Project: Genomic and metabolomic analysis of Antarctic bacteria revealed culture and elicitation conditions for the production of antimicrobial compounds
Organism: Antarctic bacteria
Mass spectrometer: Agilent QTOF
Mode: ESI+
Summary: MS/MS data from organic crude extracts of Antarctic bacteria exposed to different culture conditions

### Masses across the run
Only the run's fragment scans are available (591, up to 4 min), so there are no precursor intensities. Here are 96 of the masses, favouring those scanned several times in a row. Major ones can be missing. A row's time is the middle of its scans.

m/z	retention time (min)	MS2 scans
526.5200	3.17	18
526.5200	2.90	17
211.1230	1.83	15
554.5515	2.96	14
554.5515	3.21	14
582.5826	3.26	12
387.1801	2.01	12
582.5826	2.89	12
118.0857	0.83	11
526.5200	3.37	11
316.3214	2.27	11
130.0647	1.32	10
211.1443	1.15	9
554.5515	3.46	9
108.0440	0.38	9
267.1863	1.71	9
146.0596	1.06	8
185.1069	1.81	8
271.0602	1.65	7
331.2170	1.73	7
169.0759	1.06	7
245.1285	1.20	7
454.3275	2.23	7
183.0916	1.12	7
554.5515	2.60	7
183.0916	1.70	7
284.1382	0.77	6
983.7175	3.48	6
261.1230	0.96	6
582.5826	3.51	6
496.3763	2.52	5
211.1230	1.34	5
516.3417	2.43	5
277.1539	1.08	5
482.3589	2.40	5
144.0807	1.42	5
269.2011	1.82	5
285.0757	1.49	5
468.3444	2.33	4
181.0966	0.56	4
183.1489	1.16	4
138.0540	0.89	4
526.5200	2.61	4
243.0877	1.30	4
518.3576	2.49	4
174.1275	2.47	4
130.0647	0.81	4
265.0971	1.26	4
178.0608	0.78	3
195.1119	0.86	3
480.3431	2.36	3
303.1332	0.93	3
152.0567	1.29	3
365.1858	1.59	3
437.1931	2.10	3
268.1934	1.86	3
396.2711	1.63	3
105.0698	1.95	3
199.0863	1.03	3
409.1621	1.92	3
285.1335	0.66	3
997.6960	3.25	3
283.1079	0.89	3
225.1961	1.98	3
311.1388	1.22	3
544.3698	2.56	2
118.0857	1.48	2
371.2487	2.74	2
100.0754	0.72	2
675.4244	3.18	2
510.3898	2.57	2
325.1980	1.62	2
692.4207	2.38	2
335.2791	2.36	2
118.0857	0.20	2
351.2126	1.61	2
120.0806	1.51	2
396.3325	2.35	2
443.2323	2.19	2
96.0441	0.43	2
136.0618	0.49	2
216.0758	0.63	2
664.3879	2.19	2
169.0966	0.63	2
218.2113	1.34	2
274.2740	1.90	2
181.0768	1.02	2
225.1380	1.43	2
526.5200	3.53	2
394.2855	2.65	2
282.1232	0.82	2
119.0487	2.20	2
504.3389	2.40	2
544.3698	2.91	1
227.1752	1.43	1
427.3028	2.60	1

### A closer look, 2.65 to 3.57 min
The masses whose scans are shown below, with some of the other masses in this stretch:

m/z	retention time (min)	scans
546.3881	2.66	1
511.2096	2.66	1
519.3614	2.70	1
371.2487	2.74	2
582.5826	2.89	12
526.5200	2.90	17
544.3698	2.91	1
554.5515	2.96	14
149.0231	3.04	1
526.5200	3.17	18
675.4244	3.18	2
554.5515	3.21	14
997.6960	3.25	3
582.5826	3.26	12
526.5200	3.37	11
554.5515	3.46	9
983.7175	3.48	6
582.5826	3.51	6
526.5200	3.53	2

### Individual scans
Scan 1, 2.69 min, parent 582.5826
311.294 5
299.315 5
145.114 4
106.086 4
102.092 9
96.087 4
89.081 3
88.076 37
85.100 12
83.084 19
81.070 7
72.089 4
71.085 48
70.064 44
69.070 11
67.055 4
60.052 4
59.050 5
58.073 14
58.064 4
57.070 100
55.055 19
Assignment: Tentative formulas, best first: C37H76NO3+ 0.57. Top candidate: [M+H]+ of C37H75NO3. Assuming C37H76NO3+: fragment formulas: 311.294 C20H39O2+, 102.092 C5H12NO+, 88.076 C4H10NO+, 85.100 C6H13+, 83.084 C6H11+, 81.070 C6H9+, 71.085 C5H11+, 70.064 C4H8N+, 69.070 C5H9+, 67.055 C5H7+, 59.050 C3H7O+, 57.070 C4H9+, 55.055 C4H7+.

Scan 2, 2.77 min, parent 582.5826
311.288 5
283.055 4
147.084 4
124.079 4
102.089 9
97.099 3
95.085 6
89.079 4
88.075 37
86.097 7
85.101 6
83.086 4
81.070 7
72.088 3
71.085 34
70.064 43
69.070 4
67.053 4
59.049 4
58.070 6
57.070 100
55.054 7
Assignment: Small ions: 88.075 C4H10NO+, 86.097 C5H12N+, 85.101 C6H13+, 71.085 C5H11+, 70.064 C4H8N+, 57.070 C4H9+, 55.054 C4H7+. Possible markers: 70.064 (proline immonium). Tentative formulas, best first: C37H76NO3+ 0.40.

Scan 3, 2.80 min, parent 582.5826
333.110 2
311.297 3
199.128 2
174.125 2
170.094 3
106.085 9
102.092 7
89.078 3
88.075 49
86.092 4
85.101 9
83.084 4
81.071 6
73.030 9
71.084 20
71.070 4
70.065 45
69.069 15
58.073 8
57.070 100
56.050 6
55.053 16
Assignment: Tentative formulas, best first: C37H76NO3+ 0.61. Top candidate: [M+H]+ of C37H75NO3. Assuming C37H76NO3+: assigned ions: 106.085 C4H12NO2+, 102.092 C5H12NO+, 88.075 C4H10NO+, 85.101 C6H13+, 81.071 C6H9+, 71.084 C5H11+, 70.065 C4H8N+, 69.069 C5H9+, 57.070 C4H9+, 56.050 C3H6N+, 55.053 C4H7+.

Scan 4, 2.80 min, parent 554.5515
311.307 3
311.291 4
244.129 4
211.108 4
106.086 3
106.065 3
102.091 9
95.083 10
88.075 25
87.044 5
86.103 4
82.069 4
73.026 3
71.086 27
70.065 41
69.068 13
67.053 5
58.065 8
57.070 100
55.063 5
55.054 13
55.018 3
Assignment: Ion formula probably C35H72NO3+. Estimated probability 0.88.
Peak assignments:
55.054 C4H7+
57.070 C4H9+
67.053 C5H7+
69.068 C5H9+
71.086 C5H11+
87.044 C4H7O2+

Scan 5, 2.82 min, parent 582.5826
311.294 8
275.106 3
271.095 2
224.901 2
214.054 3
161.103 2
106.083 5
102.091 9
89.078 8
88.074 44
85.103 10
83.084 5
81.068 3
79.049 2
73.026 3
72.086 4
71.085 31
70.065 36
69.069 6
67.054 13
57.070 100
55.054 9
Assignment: Tentative formulas, best first: C37H76NO3+ 0.60. Top candidate: [M+H]+ of C37H75NO3. Assuming C37H76NO3+: fragment formulas: 311.294 C20H39O2+, 102.091 C5H12NO+, 88.074 C4H10NO+, 71.085 C5H11+, 70.065 C4H8N+, 69.069 C5H9+, 67.054 C5H7+, 57.070 C4H9+, 55.054 C4H7+.

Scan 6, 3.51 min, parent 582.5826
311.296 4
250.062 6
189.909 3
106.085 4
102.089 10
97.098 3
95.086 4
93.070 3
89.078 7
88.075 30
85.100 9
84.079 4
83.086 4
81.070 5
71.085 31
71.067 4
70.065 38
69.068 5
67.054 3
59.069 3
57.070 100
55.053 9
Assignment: Tentative formulas, best first: C37H76NO3+ 0.56. Top candidate: [M+H]+ of C37H75NO3. Assuming C37H76NO3+: fragments: 95.086 C7H11+, 88.075 C4H10NO+, 85.100 C6H13+, 83.086 C6H11+, 81.070 C6H9+, 71.085 C5H11+, 70.065 C4H8N+, 69.068 C5H9+, 57.070 C4H9+, 55.053 C4H7+.

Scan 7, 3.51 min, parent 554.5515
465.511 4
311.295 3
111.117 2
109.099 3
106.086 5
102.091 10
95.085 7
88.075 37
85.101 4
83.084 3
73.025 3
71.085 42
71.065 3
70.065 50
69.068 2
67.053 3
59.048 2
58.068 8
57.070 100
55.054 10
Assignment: Ion formula probably C35H72NO3+. Estimated probability 0.88.
Peak assignments:
55.054 C4H7+
57.070 C4H9+
71.085 C5H11+
95.085 C7H11+

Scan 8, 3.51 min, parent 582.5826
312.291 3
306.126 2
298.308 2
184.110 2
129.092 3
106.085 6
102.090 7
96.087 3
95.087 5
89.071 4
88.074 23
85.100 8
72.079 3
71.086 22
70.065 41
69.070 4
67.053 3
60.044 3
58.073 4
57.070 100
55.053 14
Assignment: Tentative formulas, best first: C37H76NO3+ 0.56. Top candidate: [M+H]+ of C37H75NO3. Assuming C37H76NO3+: assigned product ions: 106.085 C4H12NO2+, 102.090 C5H12NO+, 88.074 C4H10NO+, 85.100 C6H13+, 71.086 C5H11+, 70.065 C4H8N+, 69.070 C5H9+, 57.070 C4H9+, 55.053 C4H7+.

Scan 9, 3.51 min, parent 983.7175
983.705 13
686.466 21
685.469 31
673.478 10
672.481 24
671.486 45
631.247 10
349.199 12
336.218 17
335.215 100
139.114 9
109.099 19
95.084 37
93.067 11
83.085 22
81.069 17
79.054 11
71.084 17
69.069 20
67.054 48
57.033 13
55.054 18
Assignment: Ion formula probably C57H100NaO11+.
Peak assignments:
55.054 C4H7+
57.033 C3H5O+
67.054 C5H7+
69.069 C5H9+
71.084 C5H11+
79.054 C6H7+
81.069 C6H9+
83.085 C6H11+
335.215 C18H32NaO4+
673.478 C35H70NaO10+
983.705 C57H100NaO11+ (precursor)

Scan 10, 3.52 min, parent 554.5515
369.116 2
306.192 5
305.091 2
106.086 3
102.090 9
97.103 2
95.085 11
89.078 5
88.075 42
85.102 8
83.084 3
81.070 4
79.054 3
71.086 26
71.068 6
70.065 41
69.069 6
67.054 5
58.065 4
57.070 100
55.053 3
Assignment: Ion formula probably C35H72NO3+. Estimated probability 0.88.
Peak assignments:
57.070 C4H9+
67.054 C5H7+
69.069 C5H9+
71.086 C5H11+
81.070 C6H9+
85.102 C6H13+
95.085 C7H11+

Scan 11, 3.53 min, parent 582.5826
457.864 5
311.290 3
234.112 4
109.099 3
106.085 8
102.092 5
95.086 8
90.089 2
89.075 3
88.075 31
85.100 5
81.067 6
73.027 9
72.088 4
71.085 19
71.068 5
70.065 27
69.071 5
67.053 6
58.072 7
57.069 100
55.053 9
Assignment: Tentative formulas, best first: C37H76NO3+ 0.62. Top candidate: [M+H]+ of C37H75NO3. Assuming C37H76NO3+: assigned product ions: 106.085 C4H12NO2+, 102.092 C5H12NO+, 95.086 C7H11+, 88.075 C4H10NO+, 85.100 C6H13+, 73.027 C3H5O2+, 71.085 C5H11+, 70.065 C4H8N+, 69.071 C5H9+, 67.053 C5H7+, 57.069 C4H9+, 55.053 C4H7+.

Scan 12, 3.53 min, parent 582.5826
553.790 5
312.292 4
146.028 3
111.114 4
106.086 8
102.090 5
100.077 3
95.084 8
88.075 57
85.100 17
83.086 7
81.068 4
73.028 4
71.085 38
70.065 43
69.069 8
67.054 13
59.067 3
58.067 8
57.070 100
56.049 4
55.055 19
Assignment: Small ions: 106.086 C4H12NO2+, 88.075 C4H10NO+, 85.100 C6H13+, 83.086 C6H11+, 71.085 C5H11+, 70.065 C4H8N+, 69.069 C5H9+, 57.070 C4H9+, 55.055 C4H7+. Possible markers: 70.065 (proline immonium). Tentative formulas, best first: C37H76NO3+ 0.49.

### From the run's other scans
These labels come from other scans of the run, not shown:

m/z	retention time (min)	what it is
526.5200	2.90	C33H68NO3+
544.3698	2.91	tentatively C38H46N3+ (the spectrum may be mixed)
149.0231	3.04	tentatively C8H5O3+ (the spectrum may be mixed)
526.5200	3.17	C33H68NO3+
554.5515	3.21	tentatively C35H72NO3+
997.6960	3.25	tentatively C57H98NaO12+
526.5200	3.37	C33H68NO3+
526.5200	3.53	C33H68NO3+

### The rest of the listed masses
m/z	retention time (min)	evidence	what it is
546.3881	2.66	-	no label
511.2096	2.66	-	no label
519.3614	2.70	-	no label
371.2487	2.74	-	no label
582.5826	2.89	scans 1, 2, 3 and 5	no label
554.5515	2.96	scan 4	tentatively C35H72NO3+
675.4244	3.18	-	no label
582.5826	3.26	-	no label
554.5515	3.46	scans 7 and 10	tentatively C35H72NO3+
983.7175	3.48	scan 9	tentatively C57H100NaO11+
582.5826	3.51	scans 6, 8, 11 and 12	no label